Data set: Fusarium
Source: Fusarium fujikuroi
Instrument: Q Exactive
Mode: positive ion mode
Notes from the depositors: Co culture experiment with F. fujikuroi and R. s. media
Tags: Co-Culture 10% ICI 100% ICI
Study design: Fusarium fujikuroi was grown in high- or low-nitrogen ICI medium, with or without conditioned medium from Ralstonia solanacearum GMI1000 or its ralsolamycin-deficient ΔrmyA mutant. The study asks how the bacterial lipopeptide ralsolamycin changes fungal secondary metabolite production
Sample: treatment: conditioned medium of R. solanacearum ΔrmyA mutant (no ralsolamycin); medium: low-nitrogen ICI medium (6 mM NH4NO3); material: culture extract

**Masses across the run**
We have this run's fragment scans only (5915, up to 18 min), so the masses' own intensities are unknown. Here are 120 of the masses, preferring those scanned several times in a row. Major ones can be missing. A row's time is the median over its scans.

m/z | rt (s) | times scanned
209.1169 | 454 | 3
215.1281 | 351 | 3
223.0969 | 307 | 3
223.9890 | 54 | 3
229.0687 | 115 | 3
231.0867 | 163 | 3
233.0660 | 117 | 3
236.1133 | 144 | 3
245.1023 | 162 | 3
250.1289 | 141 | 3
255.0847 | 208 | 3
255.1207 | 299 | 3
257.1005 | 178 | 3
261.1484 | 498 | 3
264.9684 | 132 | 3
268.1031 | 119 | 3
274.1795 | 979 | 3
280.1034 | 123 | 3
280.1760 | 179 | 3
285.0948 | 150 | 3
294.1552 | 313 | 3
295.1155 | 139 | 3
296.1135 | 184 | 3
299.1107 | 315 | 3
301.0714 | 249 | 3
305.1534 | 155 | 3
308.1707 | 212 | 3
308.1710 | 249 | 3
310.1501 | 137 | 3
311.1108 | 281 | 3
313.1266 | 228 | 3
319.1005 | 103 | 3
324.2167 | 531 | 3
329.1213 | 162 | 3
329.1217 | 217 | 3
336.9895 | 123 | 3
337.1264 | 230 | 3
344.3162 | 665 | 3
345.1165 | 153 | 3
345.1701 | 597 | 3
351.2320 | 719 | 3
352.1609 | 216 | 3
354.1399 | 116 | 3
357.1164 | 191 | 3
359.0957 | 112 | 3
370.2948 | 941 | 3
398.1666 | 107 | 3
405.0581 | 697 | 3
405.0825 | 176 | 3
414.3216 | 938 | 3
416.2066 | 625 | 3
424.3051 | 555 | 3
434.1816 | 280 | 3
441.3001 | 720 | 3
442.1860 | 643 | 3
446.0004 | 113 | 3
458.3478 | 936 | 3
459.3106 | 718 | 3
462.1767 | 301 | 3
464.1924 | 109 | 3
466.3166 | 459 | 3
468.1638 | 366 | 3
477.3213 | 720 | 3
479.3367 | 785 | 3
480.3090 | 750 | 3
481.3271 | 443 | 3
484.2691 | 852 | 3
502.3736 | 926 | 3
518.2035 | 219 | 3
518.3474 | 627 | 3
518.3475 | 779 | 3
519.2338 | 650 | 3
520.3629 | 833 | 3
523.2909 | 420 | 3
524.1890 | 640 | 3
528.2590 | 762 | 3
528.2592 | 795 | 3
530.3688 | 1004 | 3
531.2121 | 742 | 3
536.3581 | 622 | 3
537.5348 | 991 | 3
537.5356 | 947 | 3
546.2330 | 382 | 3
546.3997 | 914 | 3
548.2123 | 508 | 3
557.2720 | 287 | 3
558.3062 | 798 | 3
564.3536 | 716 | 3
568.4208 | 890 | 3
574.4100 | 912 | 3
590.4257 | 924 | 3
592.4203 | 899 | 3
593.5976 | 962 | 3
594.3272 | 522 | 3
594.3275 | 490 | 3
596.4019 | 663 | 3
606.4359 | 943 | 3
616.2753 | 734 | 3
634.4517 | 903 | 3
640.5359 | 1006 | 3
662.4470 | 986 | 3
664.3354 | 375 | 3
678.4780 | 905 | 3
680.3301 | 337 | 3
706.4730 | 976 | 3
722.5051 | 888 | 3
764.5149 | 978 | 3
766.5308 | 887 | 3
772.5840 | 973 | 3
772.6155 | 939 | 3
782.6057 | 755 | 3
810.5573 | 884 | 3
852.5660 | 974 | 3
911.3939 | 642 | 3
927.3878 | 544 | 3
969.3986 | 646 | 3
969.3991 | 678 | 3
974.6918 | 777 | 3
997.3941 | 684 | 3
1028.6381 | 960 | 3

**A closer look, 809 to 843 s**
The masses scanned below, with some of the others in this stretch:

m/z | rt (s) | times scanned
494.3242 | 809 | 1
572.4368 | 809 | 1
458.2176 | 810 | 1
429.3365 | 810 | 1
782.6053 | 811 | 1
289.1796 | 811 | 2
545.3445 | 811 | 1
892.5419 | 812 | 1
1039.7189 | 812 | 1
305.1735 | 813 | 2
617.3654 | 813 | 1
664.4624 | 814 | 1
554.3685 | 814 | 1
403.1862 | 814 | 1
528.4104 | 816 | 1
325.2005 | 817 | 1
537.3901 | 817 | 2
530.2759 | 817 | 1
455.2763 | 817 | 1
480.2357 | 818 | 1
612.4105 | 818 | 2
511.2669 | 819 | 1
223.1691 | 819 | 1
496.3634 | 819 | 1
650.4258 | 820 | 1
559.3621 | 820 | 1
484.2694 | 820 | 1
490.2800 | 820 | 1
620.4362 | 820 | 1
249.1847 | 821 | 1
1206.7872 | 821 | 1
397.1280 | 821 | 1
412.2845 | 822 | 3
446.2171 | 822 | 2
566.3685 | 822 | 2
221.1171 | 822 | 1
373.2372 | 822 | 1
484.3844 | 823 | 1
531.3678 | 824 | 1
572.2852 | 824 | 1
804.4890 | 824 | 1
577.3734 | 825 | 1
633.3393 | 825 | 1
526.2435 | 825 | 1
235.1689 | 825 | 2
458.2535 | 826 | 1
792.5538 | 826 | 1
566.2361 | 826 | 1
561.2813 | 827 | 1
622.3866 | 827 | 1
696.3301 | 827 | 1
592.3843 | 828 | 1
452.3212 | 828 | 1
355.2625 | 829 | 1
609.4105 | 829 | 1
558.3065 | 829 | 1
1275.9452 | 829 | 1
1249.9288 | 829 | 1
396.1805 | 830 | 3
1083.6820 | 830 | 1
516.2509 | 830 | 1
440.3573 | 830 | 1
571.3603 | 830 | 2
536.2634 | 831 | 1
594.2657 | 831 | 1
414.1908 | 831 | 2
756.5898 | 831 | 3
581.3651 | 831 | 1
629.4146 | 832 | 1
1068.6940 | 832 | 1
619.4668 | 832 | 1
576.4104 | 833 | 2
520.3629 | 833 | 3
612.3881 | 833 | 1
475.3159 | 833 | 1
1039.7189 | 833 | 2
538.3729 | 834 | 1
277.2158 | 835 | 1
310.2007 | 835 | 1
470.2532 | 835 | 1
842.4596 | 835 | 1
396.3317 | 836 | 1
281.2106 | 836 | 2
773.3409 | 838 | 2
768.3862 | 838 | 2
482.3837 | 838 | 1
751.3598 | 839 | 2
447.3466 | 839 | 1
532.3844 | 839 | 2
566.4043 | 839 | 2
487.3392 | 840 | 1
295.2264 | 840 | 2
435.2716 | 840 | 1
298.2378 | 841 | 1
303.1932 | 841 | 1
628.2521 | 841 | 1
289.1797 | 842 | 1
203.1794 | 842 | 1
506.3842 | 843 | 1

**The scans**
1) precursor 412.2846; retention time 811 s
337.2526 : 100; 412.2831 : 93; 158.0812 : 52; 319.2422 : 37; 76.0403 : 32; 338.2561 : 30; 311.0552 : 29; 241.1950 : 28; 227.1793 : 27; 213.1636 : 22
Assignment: Ranked ion formulas (unconfirmed): C26H38NO3+ 0.70. The first would be C26H37NO3 as [M+H]+. If C26H38NO3+: fragments: 337.2526 C24H33O+, 319.2422 C24H31+, 241.1950 C18H25+, 227.1793 C17H23+, 213.1636 C16H21+, 158.0812 C7H12NO3+, 76.0403 C2H6NO2+. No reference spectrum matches. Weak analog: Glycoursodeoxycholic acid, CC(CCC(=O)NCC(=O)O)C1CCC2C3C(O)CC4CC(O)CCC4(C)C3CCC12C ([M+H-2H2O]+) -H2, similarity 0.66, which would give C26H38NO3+.

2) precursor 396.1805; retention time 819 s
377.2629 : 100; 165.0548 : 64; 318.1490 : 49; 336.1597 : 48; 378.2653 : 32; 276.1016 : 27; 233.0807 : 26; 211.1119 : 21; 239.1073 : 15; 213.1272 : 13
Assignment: Best ion formula, uncertain: C23H26NO5+. Estimated probability 0.82.
Assigned peaks: 165.0548 = C9H9O3+; 211.1119 = C15H15O+; 213.1272 = C15H17O+; 233.0807 = C13H13O4+; 239.1073 = C16H15O2+; 318.1490 = C21H20NO2+ (C2H6O3 lost); 336.1597 = C21H22NO3+ (C2H4O2 lost)

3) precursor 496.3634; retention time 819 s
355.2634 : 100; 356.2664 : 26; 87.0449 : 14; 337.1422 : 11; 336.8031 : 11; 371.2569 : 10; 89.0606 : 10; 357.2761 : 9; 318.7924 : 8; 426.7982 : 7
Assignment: Likely formula C28H46O6 ([M+NH4]+, ion C28H50NO6+). Much of the strong signal is not assigned to this ion.

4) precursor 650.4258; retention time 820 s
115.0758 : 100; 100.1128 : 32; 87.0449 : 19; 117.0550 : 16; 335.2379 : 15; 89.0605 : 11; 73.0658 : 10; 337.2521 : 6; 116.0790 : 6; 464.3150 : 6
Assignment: Ranked ion formulas (unconfirmed): C36H60NO9+ 0.69. If C36H60NO9+: peaks explained: 335.2379 C24H31O+, 117.0550 C5H9O3+, 115.0758 C6H11O2+, 87.0449 C4H7O2+, 73.0658 C4H9O+. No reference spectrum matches.

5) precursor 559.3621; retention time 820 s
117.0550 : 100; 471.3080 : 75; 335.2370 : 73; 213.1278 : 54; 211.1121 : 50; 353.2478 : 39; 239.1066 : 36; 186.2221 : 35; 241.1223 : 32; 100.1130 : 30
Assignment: By mass alone: 117.0550 C5H9O3+, 100.1130 C6H14N+. Formula: undetermined. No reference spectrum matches.

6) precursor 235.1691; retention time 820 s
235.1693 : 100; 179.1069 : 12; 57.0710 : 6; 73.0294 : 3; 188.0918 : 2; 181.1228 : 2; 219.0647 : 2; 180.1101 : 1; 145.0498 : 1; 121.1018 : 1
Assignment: The ion is C15H23O2+. Estimated probability 1.00.
Assigned peaks: 57.0710 = C4H9+; 73.0294 = C3H5O2+; 121.1018 = C9H13+; 179.1069 = C11H15O2+ (C4H8 lost); 181.1228 = C11H17O2+ (C4H6 lost); 235.1693 = C15H23O2+ precursor

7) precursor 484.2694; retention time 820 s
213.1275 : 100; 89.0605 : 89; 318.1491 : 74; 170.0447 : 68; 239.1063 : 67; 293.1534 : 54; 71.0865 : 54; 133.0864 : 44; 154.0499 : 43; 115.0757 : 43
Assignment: By mass alone: 133.0864 C6H13O3+, 115.0757 C6H11O2+, 89.0605 C4H9O2+. Possible markers: 133.0864 (polyethylene glycol unit), 89.0605 (polyethylene glycol unit). Formula: undetermined. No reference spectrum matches.

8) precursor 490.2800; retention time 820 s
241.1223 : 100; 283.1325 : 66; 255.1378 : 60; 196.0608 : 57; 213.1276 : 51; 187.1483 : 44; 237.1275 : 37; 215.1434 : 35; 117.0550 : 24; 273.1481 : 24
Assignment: By mass alone: 117.0550 C5H9O3+. Formula: undetermined. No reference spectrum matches.

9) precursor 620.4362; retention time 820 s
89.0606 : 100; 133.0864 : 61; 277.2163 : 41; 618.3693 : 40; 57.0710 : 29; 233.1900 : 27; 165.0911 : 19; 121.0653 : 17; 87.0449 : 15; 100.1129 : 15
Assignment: The ion is C32H62NO10+. Estimated probability 1.00.
Assigned peaks: 57.0710 = C4H9+; 87.0449 = C4H7O2+; 89.0606 = C4H9O2+; 121.0653 = C8H9O+; 133.0864 = C6H13O3+; 165.0911 = C10H13O2+; 233.1900 = C16H25O+; 277.2163 = C18H29O2+

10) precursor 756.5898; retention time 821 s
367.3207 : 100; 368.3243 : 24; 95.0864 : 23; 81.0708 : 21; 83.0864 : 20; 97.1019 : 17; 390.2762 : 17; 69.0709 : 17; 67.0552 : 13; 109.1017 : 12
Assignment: Likely formula C43H82NO7P ([M+H]+, ion C43H83NO7P+). Estimated probability 0.98. Likely class: Glycerophospholipids.
Assigned peaks: 67.0552 = C5H7+; 69.0709 = C5H9+; 81.0708 = C6H9+; 83.0864 = C6H11+; 95.0864 = C7H11+; 97.1019 = C7H13+; 109.1017 = C8H13+; 367.3207 = C23H43O3+; 390.2762 = C24H38O4+•

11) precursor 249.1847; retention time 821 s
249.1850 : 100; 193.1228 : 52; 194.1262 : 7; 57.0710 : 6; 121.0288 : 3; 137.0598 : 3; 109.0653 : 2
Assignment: Likely 3',5'-Bis(tert-butyl)-4'-hydroxyacetophenone, CC(=O)c1cc(C(C)(C)C)c(O)c(C(C)(C)C)c1 (C16H24O2, [M+H]+). Estimated probability 0.84.
Assigned peaks: 57.0710 = C4H9+ from *C(C)(C)C; 121.0288 = C7H5O2+; 137.0598 = C8H9O2+; 193.1228 = C12H17O2+ from *c1cc(C(C)=O)cc(C(C)(C)C)c1O; 249.1850 = C16H25O2+ precursor
Candidates for C16H24O2 [M+H]+, with the chance of each: 3',5'-Bis(tert-butyl)-4'-hydroxyacetophenone, CC(=O)c1cc(C(C)(C)C)c(O)c(C(C)(C)C)c1 (84%); 1-(3,5-dibutyl-4-hydroxyphenyl)ethanone, CCCCc1cc(C(C)=O)cc(CCCC)c1O (4%); none of these (12%)

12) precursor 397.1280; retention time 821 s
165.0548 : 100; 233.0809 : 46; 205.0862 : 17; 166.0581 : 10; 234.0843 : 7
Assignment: Likely formula C22H20O7 ([M+H]+, ion C22H21O7+). Estimated probability 0.78.
Assigned peaks: 165.0548 = C9H9O3+; 205.0862 = C12H13O3+; 233.0809 = C13H13O4+
Candidates for C22H20O7 [M+H]+, with the chance of each: CC=CC1=CC2=CC(=O)C(C)(OC(=O)c3c(C)cc(O)cc3OC)C(=O)C2=CO1 (10%); none of these (90%)

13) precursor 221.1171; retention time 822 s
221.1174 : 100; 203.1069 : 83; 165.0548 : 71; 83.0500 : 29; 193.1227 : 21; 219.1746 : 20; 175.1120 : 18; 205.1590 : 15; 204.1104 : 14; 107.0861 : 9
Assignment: The ion is C13H17O3+. Estimated probability 1.00.
Assigned peaks: 83.0500 = C5H7O+; 107.0861 = C8H11+; 165.0548 = C9H9O3+ (C4H8 lost); 175.1120 = C12H15O+ (CH2O2 lost); 193.1227 = C12H17O2+ (CO lost); 203.1069 = C13H15O2+ (H2O lost); 221.1174 = C13H17O3+ precursor

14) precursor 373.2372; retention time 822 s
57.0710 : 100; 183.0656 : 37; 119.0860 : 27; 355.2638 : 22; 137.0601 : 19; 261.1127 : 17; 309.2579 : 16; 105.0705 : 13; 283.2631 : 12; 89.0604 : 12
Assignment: Best ion formula, uncertain: C23H33O4+. This ion alone may not settle the call. Estimated probability 0.64.
Assigned peaks: 57.0710 = C4H9+; 105.0705 = C8H9+; 119.0860 = C9H11+; 137.0601 = C8H9O2+; 183.0656 = C9H11O4+; 261.1127 = C15H17O4+

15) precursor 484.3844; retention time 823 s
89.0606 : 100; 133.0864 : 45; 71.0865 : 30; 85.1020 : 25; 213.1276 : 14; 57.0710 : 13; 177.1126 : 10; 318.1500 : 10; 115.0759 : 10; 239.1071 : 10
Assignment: Tentatively CCCCCCCCCCOCCOCCOCCOCCOCCOCCOCCO or a related isomer (C24H50O8, [M+NH4]+). Estimated probability 0.51. Likely class: Organooxygen compounds.
Assigned peaks: 57.0710 = C4H9+; 71.0865 = C5H11+; 85.1020 = C6H13+; 89.0606 = C4H9O2+; 115.0759 = C6H11O2+; 133.0864 = C6H13O3+; 177.1126 = C8H17O4+; 213.1276 = C15H17O+
Candidates for C24H50O8 [M+NH4]+, with the chance of each: CCCCCCCCCCOCCOCCOCCOCCOCCOCCOCCO (41%); none of these (59%)

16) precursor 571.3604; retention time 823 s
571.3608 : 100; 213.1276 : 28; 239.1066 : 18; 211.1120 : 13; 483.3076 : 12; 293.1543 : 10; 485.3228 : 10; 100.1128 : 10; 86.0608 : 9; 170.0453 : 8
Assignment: Likely formula C32H52O7 ([M+Na]+, ion C32H52NaO7+). Estimated probability 0.77.
Assigned peaks: 211.1120 = C15H15O+; 213.1276 = C15H17O+; 239.1066 = C16H15O2+; 293.1543 = C20H21O2+; 571.3608 = C32H52NaO7+ precursor

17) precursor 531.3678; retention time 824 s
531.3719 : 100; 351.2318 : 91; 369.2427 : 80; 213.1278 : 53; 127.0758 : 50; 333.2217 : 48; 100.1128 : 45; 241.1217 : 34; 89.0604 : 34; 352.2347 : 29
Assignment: By mass alone: 127.0758 C7H11O2+, 100.1128 C6H14N+, 89.0604 C4H9O2+. Possible markers: 89.0604 (polyethylene glycol unit). Formula: undetermined. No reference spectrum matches.

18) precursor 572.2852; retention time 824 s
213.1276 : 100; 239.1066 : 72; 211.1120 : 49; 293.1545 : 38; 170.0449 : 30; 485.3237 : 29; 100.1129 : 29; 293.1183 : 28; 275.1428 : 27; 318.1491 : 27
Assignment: Best ion formula, uncertain: C31H42NO9+. Estimated probability 0.79.
Assigned peaks: 100.1129 = C6H14N+; 170.0449 = C7H8NO4+; 211.1120 = C15H15O+; 213.1276 = C15H17O+; 239.1066 = C16H15O2+; 293.1183 = C19H17O3+; 293.1545 = C20H21O2+; 318.1491 = C21H20NO2+

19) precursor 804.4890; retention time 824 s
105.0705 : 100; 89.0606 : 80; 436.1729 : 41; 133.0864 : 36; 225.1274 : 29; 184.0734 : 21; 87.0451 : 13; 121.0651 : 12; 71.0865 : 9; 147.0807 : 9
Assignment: Best ion formula, uncertain: C44H70NO12+. Estimated probability 0.76.
Assigned peaks: 71.0865 = C5H11+; 87.0451 = C4H7O2+; 105.0705 = C8H9+; 121.0651 = C8H9O+; 147.0807 = C10H11O+; 225.1274 = C16H17O+; 436.1729 = C32H22NO+

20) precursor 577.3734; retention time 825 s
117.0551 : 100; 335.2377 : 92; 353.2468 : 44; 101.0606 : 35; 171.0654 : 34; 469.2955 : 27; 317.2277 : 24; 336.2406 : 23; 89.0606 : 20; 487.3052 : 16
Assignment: By mass alone: 117.0551 C5H9O3+, 101.0606 C5H9O2+, 89.0606 C4H9O2+. Possible markers: 89.0606 (polyethylene glycol unit). Formula: undetermined. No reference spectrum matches.

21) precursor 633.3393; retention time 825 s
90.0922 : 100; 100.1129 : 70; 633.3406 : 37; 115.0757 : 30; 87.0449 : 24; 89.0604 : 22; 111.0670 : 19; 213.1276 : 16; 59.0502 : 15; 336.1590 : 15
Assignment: By mass alone: 115.0757 C6H11O2+, 111.0670 C4H7N4+, 100.1129 C6H14N+, 90.0922 C4H12NO+, 89.0604 C4H9O2+, 87.0449 C4H7O2+. Possible markers: 89.0604 (polyethylene glycol unit). Formula: undetermined. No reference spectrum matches.

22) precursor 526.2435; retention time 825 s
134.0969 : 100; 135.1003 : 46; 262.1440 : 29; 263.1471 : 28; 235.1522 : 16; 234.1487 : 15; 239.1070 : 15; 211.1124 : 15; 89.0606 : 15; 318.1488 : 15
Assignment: By mass alone: 134.0969 C9H12N+, 89.0606 C4H9O2+. Ranked ion formulas (unconfirmed): C21H40N3O10S+ 0.10. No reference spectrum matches.

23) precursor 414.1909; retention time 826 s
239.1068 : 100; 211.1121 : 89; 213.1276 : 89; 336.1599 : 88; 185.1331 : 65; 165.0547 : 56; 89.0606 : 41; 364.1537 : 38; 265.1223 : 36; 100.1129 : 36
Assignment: Likely formula C23H27NO6 ([M+H]+, ion C23H28NO6+). Estimated probability 0.94.
Assigned peaks: 100.1129 = C6H14N+; 165.0547 = C9H9O3+; 185.1331 = C14H17+; 211.1121 = C15H15O+; 213.1276 = C15H17O+; 239.1068 = C16H15O2+; 265.1223 = C18H17O2+; 336.1599 = C21H22NO3+ (C2H6O3 lost)

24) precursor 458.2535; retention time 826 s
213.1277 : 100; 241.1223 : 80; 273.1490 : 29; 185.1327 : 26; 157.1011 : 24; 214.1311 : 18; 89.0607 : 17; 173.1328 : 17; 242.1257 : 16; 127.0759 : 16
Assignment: Best ion formula, uncertain: C26H36NO6+. Estimated probability 0.65.
Assigned peaks: 127.0759 = C7H11O2+; 157.1011 = C12H13+; 173.1328 = C13H17+; 185.1327 = C14H17+; 213.1277 = C15H17O+; 241.1223 = C16H17O2+; 273.1490 = C17H21O3+

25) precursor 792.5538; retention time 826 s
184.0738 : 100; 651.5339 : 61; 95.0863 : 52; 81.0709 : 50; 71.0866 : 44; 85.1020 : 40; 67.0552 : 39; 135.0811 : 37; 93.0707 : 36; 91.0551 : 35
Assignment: Best ion formula, uncertain: C45H79NO8P+. Estimated probability 0.85. Likely class: Glycerophospholipids.
Assigned peaks: 67.0552 = C5H7+; 71.0866 = C5H11+; 81.0709 = C6H9+; 85.1020 = C6H13+; 91.0551 = C7H7+; 93.0707 = C7H9+; 95.0863 = C7H11+; 135.0811 = C9H11O+; 184.0738 = C5H15NO4P+

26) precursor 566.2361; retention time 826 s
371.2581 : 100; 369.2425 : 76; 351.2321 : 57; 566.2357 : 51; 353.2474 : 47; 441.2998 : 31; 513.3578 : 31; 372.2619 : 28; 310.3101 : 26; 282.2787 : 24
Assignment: Formula: undetermined. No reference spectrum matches.

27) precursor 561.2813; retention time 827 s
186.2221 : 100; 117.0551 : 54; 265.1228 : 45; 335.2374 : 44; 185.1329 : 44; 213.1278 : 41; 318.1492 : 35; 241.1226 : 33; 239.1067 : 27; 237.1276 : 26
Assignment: By mass alone: 117.0551 C5H9O3+. Formula: undetermined. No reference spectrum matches.

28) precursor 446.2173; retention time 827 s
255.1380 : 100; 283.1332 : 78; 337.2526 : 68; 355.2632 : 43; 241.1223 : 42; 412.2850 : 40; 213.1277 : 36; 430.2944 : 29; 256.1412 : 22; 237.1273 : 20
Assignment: Best ion formula, uncertain: C24H32NO7+. Estimated probability 0.80.
Assigned peaks: 213.1277 = C15H17O+; 237.1273 = C17H17O+; 241.1223 = C16H17O2+; 255.1380 = C17H19O2+; 283.1332 = C18H19O3+

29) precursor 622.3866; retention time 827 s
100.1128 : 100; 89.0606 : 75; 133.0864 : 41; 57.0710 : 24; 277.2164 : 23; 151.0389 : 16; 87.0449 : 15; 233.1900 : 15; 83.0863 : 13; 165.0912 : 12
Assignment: By mass alone: 133.0864 C6H13O3+, 100.1128 C6H14N+, 89.0606 C4H9O2+, 87.0449 C4H7O2+, 83.0863 C6H11+. Possible markers: 133.0864 (polyethylene glycol unit), 89.0606 (polyethylene glycol unit). Formula: undetermined. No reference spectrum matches.

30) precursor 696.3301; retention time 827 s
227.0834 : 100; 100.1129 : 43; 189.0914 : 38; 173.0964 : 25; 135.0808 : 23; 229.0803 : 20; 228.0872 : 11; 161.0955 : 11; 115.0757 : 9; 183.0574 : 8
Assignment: Best ion formula, uncertain: C39H51ClNO8+. The call may need more than this one scan. Estimated probability 0.53.
Assigned peaks: 115.0757 = C6H11O2+; 135.0808 = C9H11O+; 173.0964 = C12H13O+; 183.0574 = C10H12ClO+; 189.0914 = C12H13O2+; 227.0834 = C12H16ClO2+

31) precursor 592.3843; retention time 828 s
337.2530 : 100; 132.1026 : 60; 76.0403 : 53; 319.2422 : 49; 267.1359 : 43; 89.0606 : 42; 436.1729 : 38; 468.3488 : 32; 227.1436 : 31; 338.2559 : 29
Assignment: Best ion formula, uncertain: C33H54NO8+. Estimated probability 0.65.
Assigned peaks: 76.0403 = C2H6NO2+; 132.1026 = C6H14NO2+; 227.1436 = C16H19O+; 319.2422 = C24H31+; 337.2530 = C24H33O+; 468.3488 = C30H46NO3+

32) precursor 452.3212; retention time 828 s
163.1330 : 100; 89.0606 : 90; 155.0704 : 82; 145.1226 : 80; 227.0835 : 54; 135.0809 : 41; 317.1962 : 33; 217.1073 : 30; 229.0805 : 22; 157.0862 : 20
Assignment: The ion is C22H46NO8+. Estimated probability 1.00.
Assigned peaks: 89.0606 = C4H9O2+; 135.0809 = C9H11O+; 145.1226 = C8H17O2+; 155.0704 = C8H11O3+; 157.0862 = C8H13O3+; 163.1330 = C8H19O3+; 217.1073 = C10H17O5+

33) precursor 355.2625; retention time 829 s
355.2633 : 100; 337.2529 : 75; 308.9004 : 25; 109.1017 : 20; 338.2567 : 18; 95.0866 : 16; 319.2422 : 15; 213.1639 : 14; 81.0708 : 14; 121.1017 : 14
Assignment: The ion is C24H35O2+. Estimated probability 1.00. Likely class: Steroids and steroid derivatives.
Assigned peaks: 81.0708 = C6H9+; 95.0866 = C7H11+; 109.1017 = C8H13+; 121.1017 = C9H13+; 213.1639 = C16H21+; 319.2422 = C24H31+ (2 H2O lost); 337.2529 = C24H33O+ (H2O lost); 355.2633 = C24H35O2+ precursor

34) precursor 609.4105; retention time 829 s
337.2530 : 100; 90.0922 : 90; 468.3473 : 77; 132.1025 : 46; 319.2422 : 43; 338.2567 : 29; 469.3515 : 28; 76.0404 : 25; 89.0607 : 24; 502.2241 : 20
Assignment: The ion is C33H57N2O8+. Estimated probability 0.97.
Assigned peaks: 76.0404 = C2H6NO2+; 90.0922 = C4H12NO+; 132.1025 = C6H14NO2+; 319.2422 = C24H31+; 468.3473 = C30H46NO3+

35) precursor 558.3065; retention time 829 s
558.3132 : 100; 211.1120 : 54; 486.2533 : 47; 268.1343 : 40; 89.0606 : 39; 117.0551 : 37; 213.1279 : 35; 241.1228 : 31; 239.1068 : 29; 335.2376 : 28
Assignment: By mass alone: 117.0551 C5H9O3+, 89.0606 C4H9O2+. Possible markers: 89.0606 (polyethylene glycol unit). Formula: undetermined. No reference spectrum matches.

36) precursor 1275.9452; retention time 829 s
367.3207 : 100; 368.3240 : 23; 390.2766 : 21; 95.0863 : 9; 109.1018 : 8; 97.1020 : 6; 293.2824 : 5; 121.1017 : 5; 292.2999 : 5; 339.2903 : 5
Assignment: By mass alone: 109.1018 C8H13+, 97.1020 C7H13+, 95.0863 C7H11+. Formula: undetermined. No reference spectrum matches.

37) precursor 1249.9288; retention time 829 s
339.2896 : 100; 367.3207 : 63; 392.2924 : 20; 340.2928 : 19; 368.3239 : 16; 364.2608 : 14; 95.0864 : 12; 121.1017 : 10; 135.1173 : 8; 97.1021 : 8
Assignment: By mass alone: 135.1173 C10H15+, 121.1017 C9H13+, 97.1021 C7H13+, 95.0864 C7H11+. Formula: undetermined. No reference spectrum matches.

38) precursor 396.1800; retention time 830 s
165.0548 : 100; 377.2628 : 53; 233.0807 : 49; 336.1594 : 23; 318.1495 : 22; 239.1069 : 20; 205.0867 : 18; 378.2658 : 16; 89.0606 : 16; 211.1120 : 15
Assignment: Best ion formula, uncertain: C23H26NO5+. Estimated probability 0.82.
Assigned peaks: 165.0548 = C9H9O3+; 205.0867 = C12H13O3+; 211.1120 = C15H15O+; 233.0807 = C13H13O4+; 239.1069 = C16H15O2+; 318.1495 = C21H20NO2+ (C2H6O3 lost); 336.1594 = C21H22NO3+ (C2H4O2 lost)

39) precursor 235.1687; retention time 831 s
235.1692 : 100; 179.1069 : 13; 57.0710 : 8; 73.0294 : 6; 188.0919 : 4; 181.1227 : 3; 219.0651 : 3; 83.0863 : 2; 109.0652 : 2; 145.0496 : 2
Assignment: The ion is C15H23O2+. Estimated probability 0.99.
Assigned peaks: 57.0710 = C4H9+; 73.0294 = C3H5O2+; 83.0863 = C6H11+; 109.0652 = C7H9O+; 179.1069 = C11H15O2+ (C4H8 lost); 181.1227 = C11H17O2+ (C4H6 lost); 235.1692 = C15H23O2+ precursor

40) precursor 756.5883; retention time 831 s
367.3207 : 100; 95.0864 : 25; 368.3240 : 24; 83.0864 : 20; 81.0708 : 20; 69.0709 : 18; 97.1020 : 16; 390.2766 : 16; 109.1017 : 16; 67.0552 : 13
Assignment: Likely formula C43H82NO7P ([M+H]+, ion C43H83NO7P+). Estimated probability 0.98. Likely class: Glycerophospholipids.
Assigned peaks: 67.0552 = C5H7+; 69.0709 = C5H9+; 81.0708 = C6H9+; 83.0864 = C6H11+; 95.0864 = C7H11+; 97.1020 = C7H13+; 109.1017 = C8H13+; 367.3207 = C23H43O3+; 390.2766 = C20H41NO4P+

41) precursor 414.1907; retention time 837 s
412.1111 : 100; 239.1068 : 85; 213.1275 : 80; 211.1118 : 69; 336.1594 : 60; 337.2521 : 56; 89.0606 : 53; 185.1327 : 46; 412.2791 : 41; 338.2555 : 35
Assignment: Likely formula C23H27NO6 ([M+H]+, ion C23H28NO6+). Estimated probability 0.82.
Assigned peaks: 185.1327 = C14H17+; 211.1118 = C15H15O+; 213.1275 = C15H17O+; 239.1068 = C16H15O2+; 336.1594 = C21H22NO3+ (C2H6O3 lost)

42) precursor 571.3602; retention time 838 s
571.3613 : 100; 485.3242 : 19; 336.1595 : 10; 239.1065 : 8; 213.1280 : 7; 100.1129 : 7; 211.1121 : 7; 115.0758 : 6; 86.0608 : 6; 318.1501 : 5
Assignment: Likely formula C32H52O7 ([M+Na]+, ion C32H52NaO7+). Estimated probability 0.76.
Assigned peaks: 115.0758 = C6H11O2+; 211.1121 = C15H15O+; 213.1280 = C15H17O+; 239.1065 = C16H15O2+; 336.1595 = C18H24O6+•; 485.3242 = C28H46NaO5+ (C4H6O2 lost); 571.3613 = C32H52NaO7+ precursor

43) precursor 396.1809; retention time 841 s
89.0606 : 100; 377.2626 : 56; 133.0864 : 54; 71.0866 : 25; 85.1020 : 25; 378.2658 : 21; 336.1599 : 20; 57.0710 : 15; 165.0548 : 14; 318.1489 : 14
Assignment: Best ion formula, uncertain: C23H26NO5+. A better scan would help confirm this. Estimated probability 0.71.
Assigned peaks: 57.0710 = C4H9+; 71.0866 = C5H11+; 85.1020 = C6H13+; 165.0548 = C9H9O3+; 318.1489 = C21H20NO2+ (C2H6O3 lost); 336.1599 = C21H22NO3+ (C2H4O2 lost)

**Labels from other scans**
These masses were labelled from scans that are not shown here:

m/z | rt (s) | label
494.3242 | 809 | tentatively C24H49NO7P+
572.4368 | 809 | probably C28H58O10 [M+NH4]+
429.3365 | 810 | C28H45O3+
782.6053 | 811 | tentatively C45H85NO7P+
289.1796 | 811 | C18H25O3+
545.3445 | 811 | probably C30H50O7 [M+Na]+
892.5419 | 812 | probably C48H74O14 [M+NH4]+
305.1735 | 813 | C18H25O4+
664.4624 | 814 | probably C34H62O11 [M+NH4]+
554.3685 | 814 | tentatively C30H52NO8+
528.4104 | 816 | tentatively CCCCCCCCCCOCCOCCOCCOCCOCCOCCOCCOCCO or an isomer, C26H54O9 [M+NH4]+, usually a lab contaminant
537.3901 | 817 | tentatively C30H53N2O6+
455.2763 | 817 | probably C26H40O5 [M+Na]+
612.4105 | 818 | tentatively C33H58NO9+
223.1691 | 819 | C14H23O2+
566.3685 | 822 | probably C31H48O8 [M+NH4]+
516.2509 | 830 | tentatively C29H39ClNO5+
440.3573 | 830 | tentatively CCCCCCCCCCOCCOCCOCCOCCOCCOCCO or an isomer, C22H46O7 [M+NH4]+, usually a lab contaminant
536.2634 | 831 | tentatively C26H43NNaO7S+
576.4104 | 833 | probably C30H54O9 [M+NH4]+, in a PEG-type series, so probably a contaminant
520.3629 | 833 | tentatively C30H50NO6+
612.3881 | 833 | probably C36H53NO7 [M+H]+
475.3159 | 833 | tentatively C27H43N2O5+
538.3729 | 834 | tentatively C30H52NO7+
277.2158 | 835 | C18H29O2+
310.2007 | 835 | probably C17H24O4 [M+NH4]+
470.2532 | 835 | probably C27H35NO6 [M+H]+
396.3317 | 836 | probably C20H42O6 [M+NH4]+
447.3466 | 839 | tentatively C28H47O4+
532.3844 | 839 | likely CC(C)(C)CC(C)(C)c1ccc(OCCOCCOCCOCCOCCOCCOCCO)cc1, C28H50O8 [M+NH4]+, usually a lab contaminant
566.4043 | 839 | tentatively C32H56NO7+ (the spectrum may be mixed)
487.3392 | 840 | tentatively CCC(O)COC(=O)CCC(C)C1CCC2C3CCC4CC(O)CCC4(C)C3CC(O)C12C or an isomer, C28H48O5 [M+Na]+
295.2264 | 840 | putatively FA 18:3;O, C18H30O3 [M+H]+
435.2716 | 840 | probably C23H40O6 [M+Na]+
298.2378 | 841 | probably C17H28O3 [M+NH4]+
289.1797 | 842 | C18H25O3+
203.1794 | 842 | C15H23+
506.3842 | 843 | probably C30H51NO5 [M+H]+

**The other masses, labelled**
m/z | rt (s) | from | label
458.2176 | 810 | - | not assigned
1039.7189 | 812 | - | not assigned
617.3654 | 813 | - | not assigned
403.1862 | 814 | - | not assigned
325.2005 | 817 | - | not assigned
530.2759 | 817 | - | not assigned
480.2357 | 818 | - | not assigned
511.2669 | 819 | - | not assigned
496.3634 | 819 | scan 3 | probably C28H46O6 [M+NH4]+ (the spectrum may be mixed)
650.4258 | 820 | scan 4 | not assigned
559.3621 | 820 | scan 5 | not assigned
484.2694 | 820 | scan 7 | not assigned
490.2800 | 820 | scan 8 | not assigned
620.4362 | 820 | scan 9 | C32H62NO10+
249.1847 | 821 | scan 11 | likely 3',5'-Bis(tert-butyl)-4'-hydroxyacetophenone, C16H24O2 [M+H]+, usually a lab contaminant
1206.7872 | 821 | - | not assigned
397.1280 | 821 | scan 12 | probably C22H20O7 [M+H]+
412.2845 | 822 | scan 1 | not assigned
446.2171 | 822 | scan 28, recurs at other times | tentatively C24H32NO7+ (perhaps background, or a peak's tail)
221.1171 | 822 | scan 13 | C13H17O3+
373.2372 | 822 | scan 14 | tentatively C23H33O4+
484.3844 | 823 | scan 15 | tentatively CCCCCCCCCCOCCOCCOCCOCCOCCOCCOCCO or an isomer, C24H50O8 [M+NH4]+, usually a lab contaminant
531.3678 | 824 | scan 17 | not assigned
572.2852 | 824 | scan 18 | tentatively C31H42NO9+
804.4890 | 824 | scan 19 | tentatively C44H70NO12+
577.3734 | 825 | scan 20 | not assigned
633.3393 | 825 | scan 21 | not assigned
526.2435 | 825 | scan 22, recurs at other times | not assigned (perhaps background, or a peak's tail)
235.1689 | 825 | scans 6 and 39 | C15H23O2+
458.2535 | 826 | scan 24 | tentatively C26H36NO6+
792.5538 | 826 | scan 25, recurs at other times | tentatively C45H79NO8P+ (perhaps background, or a peak's tail)
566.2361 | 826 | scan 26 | not assigned
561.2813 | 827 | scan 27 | not assigned
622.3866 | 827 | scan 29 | not assigned
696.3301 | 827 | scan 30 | tentatively C39H51ClNO8+
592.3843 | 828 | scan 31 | tentatively C33H54NO8+
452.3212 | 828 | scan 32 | C22H46NO8+
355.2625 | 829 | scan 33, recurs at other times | C24H35O2+ (perhaps background, or a peak's tail)
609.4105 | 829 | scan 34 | C33H57N2O8+
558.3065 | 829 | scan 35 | not assigned
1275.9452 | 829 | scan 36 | not assigned
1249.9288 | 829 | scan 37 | not assigned
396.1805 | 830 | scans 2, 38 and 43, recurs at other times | tentatively C23H26NO5+ (perhaps background, or a peak's tail)
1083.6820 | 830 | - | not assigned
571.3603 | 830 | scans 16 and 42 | probably C32H52O7 [M+Na]+
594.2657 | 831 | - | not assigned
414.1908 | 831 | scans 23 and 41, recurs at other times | probably C23H27NO6 [M+H]+ (perhaps background, or a peak's tail)
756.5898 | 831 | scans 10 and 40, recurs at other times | probably C43H82NO7P [M+H]+ (perhaps background, or a peak's tail)
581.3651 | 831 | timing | probably [M+Na]+ of the molecule that gives 576.4104 (C30H54O9), in a PEG-type series, so probably a contaminant
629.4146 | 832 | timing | probably [M+NH4]+ of the molecule that gives 612.3881 (C36H53NO7)
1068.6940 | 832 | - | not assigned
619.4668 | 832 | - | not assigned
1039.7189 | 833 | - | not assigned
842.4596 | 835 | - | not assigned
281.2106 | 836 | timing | probably [M+H]+ of the molecule that gives 298.2378 (C17H28O3)
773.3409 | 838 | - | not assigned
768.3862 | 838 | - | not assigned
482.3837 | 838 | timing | probably [M+NH4]+ of the molecule that gives 487.3392 (C28H48O5)
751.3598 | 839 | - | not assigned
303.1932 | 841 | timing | probably [M+Na]+ of the molecule that gives 298.2378 (C17H28O3)
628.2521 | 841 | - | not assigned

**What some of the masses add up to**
- At 833 s, 2 masses probably come from one molecule, C30H54O9, in a PEG-type series, so probably a contaminant: 576.4104 [M+NH4]+ and 581.3651 [M+Na]+.
- At 833 s, 2 masses probably come from one molecule, C36H53NO7: 612.3881 [M+H]+ and 629.4146 [M+NH4]+.
- At 840 s, 2 masses probably come from one molecule, tentatively CCC(O)COC(=O)CCC(C)C1CCC2C3CCC4CC(O)CCC4(C)C3CC(O)C12C or an isomer (C28H48O5): 487.3392 [M+Na]+ and 482.3837 [M+NH4]+.
- At 841 s, 3 masses probably come from one molecule, C17H28O3: 298.2378 [M+NH4]+, 281.2106 [M+H]+ and 303.1932 [M+Na]+.